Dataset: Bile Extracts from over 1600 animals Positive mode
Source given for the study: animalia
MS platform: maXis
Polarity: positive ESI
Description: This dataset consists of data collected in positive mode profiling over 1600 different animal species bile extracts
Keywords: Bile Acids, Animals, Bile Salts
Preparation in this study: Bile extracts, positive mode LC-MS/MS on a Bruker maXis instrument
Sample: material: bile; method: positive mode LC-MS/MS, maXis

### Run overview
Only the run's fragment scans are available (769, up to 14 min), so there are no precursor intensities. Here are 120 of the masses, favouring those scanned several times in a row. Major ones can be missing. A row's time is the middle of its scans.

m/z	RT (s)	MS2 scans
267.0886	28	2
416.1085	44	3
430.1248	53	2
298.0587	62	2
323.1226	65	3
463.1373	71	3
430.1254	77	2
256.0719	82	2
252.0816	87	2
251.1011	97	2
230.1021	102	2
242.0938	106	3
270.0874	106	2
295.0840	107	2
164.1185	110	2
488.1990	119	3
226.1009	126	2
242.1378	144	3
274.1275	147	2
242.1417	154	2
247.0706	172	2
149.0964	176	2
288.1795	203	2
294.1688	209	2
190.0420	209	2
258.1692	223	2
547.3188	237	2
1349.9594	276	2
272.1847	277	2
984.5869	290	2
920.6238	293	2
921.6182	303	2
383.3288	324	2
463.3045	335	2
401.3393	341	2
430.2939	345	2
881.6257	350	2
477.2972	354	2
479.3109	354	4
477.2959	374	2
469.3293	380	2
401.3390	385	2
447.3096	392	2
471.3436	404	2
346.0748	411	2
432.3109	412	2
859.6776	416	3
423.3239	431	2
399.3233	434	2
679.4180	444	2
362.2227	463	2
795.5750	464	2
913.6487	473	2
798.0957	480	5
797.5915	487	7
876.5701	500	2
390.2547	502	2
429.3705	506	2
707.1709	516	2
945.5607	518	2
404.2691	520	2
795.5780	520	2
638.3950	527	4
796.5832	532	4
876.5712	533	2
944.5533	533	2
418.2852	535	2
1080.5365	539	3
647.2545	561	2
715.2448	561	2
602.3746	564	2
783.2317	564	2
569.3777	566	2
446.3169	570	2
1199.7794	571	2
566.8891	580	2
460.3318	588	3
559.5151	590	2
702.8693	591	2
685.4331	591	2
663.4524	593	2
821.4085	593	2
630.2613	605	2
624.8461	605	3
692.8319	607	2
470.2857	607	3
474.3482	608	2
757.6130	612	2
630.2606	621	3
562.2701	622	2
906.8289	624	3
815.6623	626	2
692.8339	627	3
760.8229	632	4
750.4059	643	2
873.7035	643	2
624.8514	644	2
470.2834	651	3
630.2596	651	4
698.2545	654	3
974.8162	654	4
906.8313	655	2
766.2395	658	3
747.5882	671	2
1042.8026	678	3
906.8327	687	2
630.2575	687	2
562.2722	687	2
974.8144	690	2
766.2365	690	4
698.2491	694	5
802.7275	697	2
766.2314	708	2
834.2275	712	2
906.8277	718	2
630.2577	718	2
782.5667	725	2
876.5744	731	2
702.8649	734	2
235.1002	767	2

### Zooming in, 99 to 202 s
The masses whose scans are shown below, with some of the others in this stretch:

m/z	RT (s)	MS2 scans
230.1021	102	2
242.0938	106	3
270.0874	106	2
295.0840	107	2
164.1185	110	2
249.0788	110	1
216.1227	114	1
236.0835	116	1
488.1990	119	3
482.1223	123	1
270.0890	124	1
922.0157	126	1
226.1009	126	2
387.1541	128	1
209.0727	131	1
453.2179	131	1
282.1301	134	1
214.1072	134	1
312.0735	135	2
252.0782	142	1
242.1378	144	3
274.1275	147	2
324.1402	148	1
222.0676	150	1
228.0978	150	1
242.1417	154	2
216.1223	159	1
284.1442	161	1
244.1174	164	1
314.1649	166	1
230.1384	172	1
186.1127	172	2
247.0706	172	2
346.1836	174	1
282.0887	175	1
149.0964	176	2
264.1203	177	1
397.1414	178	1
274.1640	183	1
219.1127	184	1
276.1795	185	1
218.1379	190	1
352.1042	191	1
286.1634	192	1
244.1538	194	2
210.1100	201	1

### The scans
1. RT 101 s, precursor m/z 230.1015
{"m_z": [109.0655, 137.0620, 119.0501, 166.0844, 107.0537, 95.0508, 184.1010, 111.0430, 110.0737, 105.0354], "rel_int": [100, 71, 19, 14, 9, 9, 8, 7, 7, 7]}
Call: Tentative composition C10H16NO5+.
Peaks: 95.0508 C6H7O+; 109.0655 C7H9O+; 111.0430 C6H7O2+; 119.0501 C8H7O+

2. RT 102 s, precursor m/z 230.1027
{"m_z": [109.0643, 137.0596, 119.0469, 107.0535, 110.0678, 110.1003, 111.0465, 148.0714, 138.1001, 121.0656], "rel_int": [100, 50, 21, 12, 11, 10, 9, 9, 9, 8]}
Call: Tentative composition C10H16NO5+.
Peaks: 109.0643 C7H9O+; 121.0656 C8H9O+; 137.0596 C8H9O2+

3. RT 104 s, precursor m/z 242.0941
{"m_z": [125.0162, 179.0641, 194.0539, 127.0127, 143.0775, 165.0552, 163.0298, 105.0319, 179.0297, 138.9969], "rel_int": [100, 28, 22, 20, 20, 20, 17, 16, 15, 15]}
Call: Tentative composition C12H17ClNO2+. This ion alone may not settle the call.
Peaks: 105.0319 C7H5O+; 125.0162 C7H6Cl+; 163.0298 C10H8Cl+; 179.0641 C11H12Cl+

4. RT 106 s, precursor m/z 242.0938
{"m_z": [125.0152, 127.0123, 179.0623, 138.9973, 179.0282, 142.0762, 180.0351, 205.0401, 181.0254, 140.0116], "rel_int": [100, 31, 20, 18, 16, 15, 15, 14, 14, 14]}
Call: Tentative composition C12H17ClNO2+. This ion alone may not settle the call. Some main peaks are unassigned, so the spectrum may be mixed.

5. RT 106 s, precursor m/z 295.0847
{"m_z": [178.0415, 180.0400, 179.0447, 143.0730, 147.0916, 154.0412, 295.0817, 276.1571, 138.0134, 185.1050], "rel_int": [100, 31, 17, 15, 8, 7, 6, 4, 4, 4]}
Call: Ion C14H16ClN2O3+, likely [M+H]+ of C14H15ClN2O3; structure open.
Peaks: 147.0916 C9H11N2+; 154.0412 C8H9ClN+; 178.0415 C10H9ClN+; 295.0817 precursor
Ranked candidates for C14H15ClN2O3 [M+H]+: O=C(O)CCC(=O)NCCc1c[nH]c2ccc(Cl)cc12 (in silico): 0.20; other: 0.80

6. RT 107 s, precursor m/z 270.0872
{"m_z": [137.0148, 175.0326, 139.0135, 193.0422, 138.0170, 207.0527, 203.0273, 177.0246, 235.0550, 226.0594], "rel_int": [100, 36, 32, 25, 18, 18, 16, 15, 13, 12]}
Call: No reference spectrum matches. Formula candidates: C11H16N3O3S+, score 0.17.

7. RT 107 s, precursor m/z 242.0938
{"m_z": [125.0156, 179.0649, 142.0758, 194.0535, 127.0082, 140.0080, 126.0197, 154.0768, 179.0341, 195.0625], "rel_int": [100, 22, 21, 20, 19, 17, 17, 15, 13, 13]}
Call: Tentative composition C12H17ClNO2+. This ion alone may not settle the call.

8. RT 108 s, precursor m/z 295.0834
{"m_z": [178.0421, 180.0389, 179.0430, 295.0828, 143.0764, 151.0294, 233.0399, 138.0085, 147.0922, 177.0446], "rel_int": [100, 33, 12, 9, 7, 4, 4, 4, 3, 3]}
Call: Ion C14H16ClN2O3+, likely [M+H]+ of C14H15ClN2O3; structure open.
Peaks: 178.0421 C10H9ClN+; 295.0828 precursor
Ranked candidates for C14H15ClN2O3 [M+H]+: O=C(O)CCC(=O)NCCc1c[nH]c2ccc(Cl)cc12 (in silico): 0.11; other: 0.89

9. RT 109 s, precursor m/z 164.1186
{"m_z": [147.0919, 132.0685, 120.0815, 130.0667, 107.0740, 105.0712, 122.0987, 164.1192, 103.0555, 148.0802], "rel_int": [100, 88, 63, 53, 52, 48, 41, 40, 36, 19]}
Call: Ion C9H14N3+, likely [M+H]+ of C9H13N3; structure open. Likely class: Benzene and substituted derivatives.
Peaks: 103.0555 C8H7+; 105.0712 C8H9+; 120.0815 C8H10N+; 147.0919 C9H11N2+; 164.1192 precursor

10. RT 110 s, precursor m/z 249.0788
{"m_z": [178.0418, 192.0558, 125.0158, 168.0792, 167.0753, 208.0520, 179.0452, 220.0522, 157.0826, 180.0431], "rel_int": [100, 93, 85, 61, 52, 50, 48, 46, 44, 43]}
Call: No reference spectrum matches. Formula candidates: C13H14ClN2O+, score 0.69. Top candidate: [M+H]+ of C13H13ClN2O. Under C13H14ClN2O+: fragment formulas: 220.0522 C12H11ClNO+, 208.0520 C11H11ClNO+, 192.0558 C11H11ClN+, 178.0418 C10H9ClN+, 168.0792 C12H10N+, 125.0158 C7H6Cl+.

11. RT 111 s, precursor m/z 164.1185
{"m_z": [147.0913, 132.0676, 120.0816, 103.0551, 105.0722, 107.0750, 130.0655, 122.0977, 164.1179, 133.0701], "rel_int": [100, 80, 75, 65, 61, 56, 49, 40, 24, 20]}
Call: Ion C9H14N3+, likely [M+H]+ of C9H13N3; structure open. Likely class: Benzene and substituted derivatives.
Peaks: 103.0551 C8H7+; 120.0816 C8H10N+; 122.0977 C8H12N+; 147.0913 C9H11N2+; 164.1179 precursor

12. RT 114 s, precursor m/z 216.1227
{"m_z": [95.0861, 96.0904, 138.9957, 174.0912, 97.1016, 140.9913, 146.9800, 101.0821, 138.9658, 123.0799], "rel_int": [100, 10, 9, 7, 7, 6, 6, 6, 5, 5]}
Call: The ion is C10H18NO4+.
Peaks: 95.0861 C7H11+; 97.1016 C7H13+; 123.0799 C8H11O+

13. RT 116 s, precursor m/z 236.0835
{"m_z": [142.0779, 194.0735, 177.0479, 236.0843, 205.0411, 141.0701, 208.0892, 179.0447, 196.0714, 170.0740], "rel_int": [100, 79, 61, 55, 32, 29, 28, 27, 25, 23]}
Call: The ion is C13H15ClNO+.
Peaks: 141.0701 C11H9+; 170.0740 C9H13ClN+; 177.0479 C11H10Cl+; 194.0735 C11H13ClN+; 205.0411 C12H10ClO+; 208.0892 C12H15ClN+; 236.0843 precursor

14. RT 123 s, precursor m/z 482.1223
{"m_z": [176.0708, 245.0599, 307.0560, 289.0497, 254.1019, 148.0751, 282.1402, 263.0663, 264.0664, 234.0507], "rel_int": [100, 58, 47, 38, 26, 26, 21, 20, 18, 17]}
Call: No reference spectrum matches. Formula candidates: C21H25NO10P+, score 0.10.

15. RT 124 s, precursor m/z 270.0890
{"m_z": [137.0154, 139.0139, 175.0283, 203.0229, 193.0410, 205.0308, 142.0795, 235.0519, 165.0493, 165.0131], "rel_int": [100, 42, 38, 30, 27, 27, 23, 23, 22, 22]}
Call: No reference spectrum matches. Formula candidates: C11H16N3O3S+, score 0.46. Precursor loses H2O + NH3 to 235.0519.

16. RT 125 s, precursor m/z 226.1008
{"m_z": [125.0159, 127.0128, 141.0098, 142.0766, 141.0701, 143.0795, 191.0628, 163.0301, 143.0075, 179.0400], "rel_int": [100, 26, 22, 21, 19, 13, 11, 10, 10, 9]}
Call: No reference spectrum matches. Formula candidates: C10H16N3OS+, score 0.08. Precursor loses H2O + NH3 to 191.0628.

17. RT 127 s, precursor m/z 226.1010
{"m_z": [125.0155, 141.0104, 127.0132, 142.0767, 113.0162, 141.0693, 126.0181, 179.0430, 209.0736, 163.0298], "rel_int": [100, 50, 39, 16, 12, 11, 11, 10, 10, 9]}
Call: Tentative composition C12H17ClNO+. This spectrum alone may not be enough to confirm it.
Peaks: 113.0162 C6H6Cl+; 125.0155 C7H6Cl+; 141.0104 C7H6ClO+; 163.0298 C10H8Cl+; 209.0736 C12H14ClO+

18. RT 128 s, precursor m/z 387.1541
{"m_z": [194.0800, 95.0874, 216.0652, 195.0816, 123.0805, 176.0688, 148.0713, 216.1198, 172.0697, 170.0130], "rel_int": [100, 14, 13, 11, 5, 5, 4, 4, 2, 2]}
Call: Tentative composition C20H23N2O6+.
Peaks: 123.0805 C8H11O+; 194.0800 C10H12NO3+; 216.0652 C12H10NO3+

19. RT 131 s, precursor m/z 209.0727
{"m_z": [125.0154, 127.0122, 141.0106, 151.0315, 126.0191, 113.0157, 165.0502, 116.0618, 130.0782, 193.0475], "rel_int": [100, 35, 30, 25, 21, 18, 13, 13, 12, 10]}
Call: Ion C12H14ClO+, likely [M+H]+ of C12H13ClO; structure open.
Peaks: 113.0157 C6H6Cl+; 125.0154 C7H6Cl+; 141.0106 C7H6ClO+; 151.0315 C9H8Cl+
Ranked candidates for C12H13ClO [M+H]+: (2-chlorophenyl)-cyclopentylmethanone, O=C(c1ccccc1Cl)C1CCCC1: 0.18; (4-chlorophenyl)-cyclopentylmethanone, O=C(c1ccc(Cl)cc1)C1CCCC1: 0.06; other: 0.76

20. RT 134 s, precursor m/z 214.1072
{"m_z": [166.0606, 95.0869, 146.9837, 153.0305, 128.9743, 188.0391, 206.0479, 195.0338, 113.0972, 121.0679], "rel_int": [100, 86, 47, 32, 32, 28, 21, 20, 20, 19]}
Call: Tentative composition C10H16NO4+. Some main peaks are unassigned, so the spectrum may be mixed.

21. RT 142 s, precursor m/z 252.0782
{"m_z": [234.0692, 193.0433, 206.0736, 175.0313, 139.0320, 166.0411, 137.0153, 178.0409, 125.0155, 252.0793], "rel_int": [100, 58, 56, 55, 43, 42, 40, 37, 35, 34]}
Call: Ion C13H15ClNO2+, likely [M+H]+ of C13H14ClNO2; structure open.
Peaks: 125.0155 C7H6Cl+; 137.0153 C8H6Cl+; 139.0320 C8H8Cl+; 166.0411 C9H9ClN+; 175.0313 C11H8Cl+; 178.0409 C10H9ClN+; 193.0433 C11H10ClO+; 206.0736 C12H13ClN+; 234.0692 C13H13ClNO+; 252.0793 precursor
Ranked candidates for C13H14ClNO2 [M+H]+: Pirprofen, CC(C(=O)O)c1ccc(N2CC=CC2)c(Cl)c1: 0.26; other: 0.74

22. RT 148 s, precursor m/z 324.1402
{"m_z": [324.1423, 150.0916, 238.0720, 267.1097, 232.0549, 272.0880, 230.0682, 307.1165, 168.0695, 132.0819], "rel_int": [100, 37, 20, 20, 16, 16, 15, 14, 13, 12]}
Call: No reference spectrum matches. Formula: undetermined. Precursor loses NH3 to 307.1165.

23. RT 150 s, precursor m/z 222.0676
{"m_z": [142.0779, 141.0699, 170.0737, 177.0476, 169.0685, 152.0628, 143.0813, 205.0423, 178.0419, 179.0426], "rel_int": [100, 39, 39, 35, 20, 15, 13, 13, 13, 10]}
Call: Tentatively Dehydronorketamine, NC1(c2ccccc2Cl)CCC=CC1=O (C12H12ClNO, [M+H]+). Likely class: Benzene and substituted derivatives.
Peaks: 141.0699 C11H9+; 177.0476 C11H10Cl+; 178.0419 C10H9ClN+; 205.0423 C12H10ClO+
Ranked candidates for C12H12ClNO [M+H]+: Dehydronorketamine, NC1(c2ccccc2Cl)CCC=CC1=O: 0.62; other: 0.38

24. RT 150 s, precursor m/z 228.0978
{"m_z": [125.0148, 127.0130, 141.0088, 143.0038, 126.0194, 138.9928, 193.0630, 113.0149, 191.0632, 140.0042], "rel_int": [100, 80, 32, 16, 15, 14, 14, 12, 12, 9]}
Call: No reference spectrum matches. Formula: undetermined. Precursor loses H2O + NH3 to 193.0630.

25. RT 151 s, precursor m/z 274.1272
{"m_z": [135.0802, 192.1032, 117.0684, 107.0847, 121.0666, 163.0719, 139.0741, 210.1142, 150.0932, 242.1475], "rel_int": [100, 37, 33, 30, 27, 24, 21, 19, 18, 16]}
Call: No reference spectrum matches. Formula candidates: C12H20NO6+, score 0.58. Under C12H20NO6+: fragments: 210.1142 C11H16NO3+, 192.1032 C11H14NO2+, 150.0932 C9H12NO+, 139.0741 C8H11O2+, 135.0802 C9H11O+, 121.0666 C8H9O+, 117.0684 C9H9+, 107.0847 C8H11+. Precursor loses CH2O2 + H2O to 210.1142.

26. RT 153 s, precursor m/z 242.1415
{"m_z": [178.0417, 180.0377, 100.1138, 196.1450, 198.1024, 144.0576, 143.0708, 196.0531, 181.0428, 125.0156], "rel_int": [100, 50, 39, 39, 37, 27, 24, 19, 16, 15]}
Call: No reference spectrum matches. Formula: undetermined. Fragments with one fitting formula: 100.1138 C6H14N+.

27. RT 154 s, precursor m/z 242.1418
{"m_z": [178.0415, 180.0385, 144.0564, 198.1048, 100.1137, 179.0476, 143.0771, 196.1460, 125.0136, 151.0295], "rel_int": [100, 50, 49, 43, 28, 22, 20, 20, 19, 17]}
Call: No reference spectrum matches. Formula: undetermined. Fragments with one fitting formula: 100.1137 C6H14N+.

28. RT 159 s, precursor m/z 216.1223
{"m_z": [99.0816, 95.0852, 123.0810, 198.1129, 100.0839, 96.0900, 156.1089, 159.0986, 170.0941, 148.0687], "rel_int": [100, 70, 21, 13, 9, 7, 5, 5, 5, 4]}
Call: Ion C10H18NO4+, likely [M+H]+ of C10H17NO4; structure open.
Peaks: 95.0852 C7H11+; 99.0816 C6H11O+; 123.0810 C8H11O+; 198.1129 C10H16NO3+

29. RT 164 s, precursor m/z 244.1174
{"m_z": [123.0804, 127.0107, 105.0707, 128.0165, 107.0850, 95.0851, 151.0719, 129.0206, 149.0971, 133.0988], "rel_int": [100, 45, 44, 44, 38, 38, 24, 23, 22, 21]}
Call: Tentative composition C11H18NO5+.
Peaks: 95.0851 C7H11+; 105.0707 C8H9+; 107.0850 C8H11+; 123.0804 C8H11O+; 149.0971 C10H13O+

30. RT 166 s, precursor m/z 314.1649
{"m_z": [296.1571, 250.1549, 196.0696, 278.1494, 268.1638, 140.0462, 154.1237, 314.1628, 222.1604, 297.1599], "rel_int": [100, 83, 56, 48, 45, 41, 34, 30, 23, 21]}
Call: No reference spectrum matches. Formula: undetermined. Precursor loses H2O to 296.1571.

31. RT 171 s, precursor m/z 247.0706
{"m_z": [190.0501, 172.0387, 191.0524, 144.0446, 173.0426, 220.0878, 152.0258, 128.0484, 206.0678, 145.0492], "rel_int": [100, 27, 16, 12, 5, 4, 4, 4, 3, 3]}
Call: Ion C12H11N2O4+, likely [M+H]+ of C12H10N2O4; structure open.
Peaks: 144.0446 C9H6NO+; 172.0387 C10H6NO2+; 190.0501 C10H8NO3+

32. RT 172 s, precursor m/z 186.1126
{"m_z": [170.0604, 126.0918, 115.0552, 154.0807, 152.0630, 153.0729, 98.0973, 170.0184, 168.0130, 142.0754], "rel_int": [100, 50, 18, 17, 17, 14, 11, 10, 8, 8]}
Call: Tentative composition C9H16NO3+. Some main peaks are unassigned, so the spectrum may be mixed.

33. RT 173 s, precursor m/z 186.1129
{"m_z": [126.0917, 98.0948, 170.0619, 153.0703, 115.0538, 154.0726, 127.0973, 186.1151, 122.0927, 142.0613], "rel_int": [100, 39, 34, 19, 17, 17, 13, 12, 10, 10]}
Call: Tentative composition C9H16NO3+.
Peaks: 98.0948 C6H12N+; 115.0538 C9H7+; 126.0917 C7H12NO+

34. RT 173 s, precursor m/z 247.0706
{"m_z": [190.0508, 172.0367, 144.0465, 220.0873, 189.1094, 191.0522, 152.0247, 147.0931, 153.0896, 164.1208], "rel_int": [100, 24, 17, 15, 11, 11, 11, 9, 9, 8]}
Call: Ion C12H11N2O4+, likely [M+H]+ of C12H10N2O4; structure open. A better scan would help confirm this.
Peaks: 147.0931 C9H11N2+; 190.0508 C10H8NO3+

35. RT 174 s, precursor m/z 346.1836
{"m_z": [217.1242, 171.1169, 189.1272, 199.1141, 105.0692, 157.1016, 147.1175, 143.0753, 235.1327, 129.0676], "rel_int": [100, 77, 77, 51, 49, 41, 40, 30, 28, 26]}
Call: Tentative composition C16H28NO7+.
Peaks: 105.0692 C8H9+; 147.1175 C11H15+; 157.1016 C12H13+; 171.1169 C13H15+; 189.1272 C13H17O+; 199.1141 C14H15O+; 217.1242 C14H17O2+; 235.1327 C14H19O3+

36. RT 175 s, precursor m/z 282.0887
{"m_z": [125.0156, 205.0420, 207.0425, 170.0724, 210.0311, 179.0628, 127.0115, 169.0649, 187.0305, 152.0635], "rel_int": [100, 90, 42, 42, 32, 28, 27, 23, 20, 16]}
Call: Ion C14H17ClNO3+, likely [M+H]+ of C14H16ClNO3; structure open.
Peaks: 125.0156 C7H6Cl+; 169.0649 C12H9O+; 170.0724 C9H13ClN+; 179.0628 C11H12Cl+; 187.0305 C12H8Cl+; 205.0420 C12H10ClO+; 210.0311 C10H9ClNO2+

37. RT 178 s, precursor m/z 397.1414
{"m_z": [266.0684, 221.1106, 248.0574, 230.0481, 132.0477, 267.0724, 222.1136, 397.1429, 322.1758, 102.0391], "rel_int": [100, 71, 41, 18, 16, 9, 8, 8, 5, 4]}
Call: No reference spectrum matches. Formula candidates: C18H25N2O6S+, score 0.14. Precursor loses C6H8O6 to 221.1106.

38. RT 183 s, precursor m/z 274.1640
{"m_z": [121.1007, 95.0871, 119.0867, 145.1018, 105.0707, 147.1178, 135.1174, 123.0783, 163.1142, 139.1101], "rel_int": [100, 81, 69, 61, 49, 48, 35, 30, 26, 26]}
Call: Tentative composition C13H24NO5+.
Peaks: 95.0871 C7H11+; 105.0707 C8H9+; 119.0867 C9H11+; 121.1007 C9H13+; 135.1174 C10H15+; 145.1018 C11H13+; 147.1178 C11H15+

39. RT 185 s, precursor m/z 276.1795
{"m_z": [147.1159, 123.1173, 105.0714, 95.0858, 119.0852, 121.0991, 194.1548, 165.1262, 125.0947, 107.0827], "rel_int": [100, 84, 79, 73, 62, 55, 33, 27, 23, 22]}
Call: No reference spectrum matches. Formula candidates: C13H26NO5+, score 0.63. Under C13H26NO5+: assigned product ions: 194.1548 C12H20NO+, 165.1262 C11H17O+, 147.1159 C11H15+, 125.0947 C8H13O+, 123.1173 C9H15+, 119.0852 C9H11+, 105.0714 C8H9+, 95.0858 C7H11+.

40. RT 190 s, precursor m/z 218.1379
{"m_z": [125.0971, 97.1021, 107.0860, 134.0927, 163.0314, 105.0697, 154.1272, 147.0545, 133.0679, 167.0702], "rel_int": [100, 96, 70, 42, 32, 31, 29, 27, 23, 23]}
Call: The ion is C10H20NO4+.
Peaks: 97.1021 C7H13+; 105.0697 C8H9+; 107.0860 C8H11+; 125.0971 C8H13O+

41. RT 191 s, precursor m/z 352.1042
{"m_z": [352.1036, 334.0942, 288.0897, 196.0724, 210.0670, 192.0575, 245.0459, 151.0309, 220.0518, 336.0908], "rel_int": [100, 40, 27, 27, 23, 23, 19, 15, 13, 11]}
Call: Tentative composition C16H19ClN3O4+.
Peaks: 210.0670 C11H13ClNO+; 245.0459 C13H10ClN2O+; 288.0897 C15H15ClN3O+; 334.0942 C16H17ClN3O3+; 352.1036 precursor

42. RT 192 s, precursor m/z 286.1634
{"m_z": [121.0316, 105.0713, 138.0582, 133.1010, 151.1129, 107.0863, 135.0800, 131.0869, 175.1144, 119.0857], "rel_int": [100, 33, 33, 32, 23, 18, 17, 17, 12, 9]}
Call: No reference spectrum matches. Formula: undetermined. Fragments with one fitting formula: 107.0863 C8H11+.

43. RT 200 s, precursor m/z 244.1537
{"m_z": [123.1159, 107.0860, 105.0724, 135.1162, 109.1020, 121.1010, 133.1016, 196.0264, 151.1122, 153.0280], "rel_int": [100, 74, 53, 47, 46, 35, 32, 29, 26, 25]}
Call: The ion is C12H22NO4+.
Peaks: 107.0860 C8H11+; 109.1020 C8H13+; 121.1010 C9H13+; 123.1159 C9H15+; 133.1016 C10H13+; 135.1162 C10H15+; 151.1122 C10H15O+

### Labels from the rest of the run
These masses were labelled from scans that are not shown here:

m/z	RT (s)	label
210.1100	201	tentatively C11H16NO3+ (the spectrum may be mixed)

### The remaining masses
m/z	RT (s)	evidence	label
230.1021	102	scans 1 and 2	tentatively C10H16NO5+
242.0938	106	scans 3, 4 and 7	tentatively C12H17ClNO2+
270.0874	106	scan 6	no label
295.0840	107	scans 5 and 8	probably C14H15ClN2O3 [M+H]+
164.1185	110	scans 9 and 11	probably C9H13N3 [M+H]+
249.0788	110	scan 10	no label
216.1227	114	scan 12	C10H18NO4+
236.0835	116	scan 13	C13H15ClNO+
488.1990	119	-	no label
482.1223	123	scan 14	no label
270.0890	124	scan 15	no label
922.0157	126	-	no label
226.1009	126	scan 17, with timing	probably [M+NH4]+ of the molecule that gives 209.0727 (C12H13ClO)
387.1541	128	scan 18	tentatively C20H23N2O6+
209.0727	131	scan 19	probably C12H13ClO [M+H]+
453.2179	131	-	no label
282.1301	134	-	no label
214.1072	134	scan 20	tentatively C10H16NO4+ (the spectrum may be mixed)
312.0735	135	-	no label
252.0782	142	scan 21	probably C13H14ClNO2 [M+H]+
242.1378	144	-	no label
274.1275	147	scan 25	no label
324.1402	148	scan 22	no label
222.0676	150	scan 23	tentatively Dehydronorketamine, C12H12ClNO [M+H]+
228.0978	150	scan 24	no label
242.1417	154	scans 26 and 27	no label
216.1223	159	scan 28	probably C10H17NO4 [M+H]+
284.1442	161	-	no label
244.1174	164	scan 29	tentatively C11H18NO5+
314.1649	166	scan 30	no label
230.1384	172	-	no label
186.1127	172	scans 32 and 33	tentatively C9H16NO3+ (the spectrum may be mixed)
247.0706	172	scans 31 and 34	probably C12H10N2O4 [M+H]+
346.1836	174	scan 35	tentatively C16H28NO7+
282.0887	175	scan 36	probably C14H16ClNO3 [M+H]+
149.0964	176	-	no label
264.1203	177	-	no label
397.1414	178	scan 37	no label
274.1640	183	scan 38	tentatively C13H24NO5+
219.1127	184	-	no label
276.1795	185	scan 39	no label
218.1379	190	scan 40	C10H20NO4+
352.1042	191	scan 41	tentatively C16H19ClN3O4+
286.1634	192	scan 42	no label
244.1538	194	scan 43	C12H22NO4+

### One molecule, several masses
- At 131 s, 2 masses probably come from one molecule, C12H13ClO: 209.0727 [M+H]+ and 226.1009 [M+NH4]+.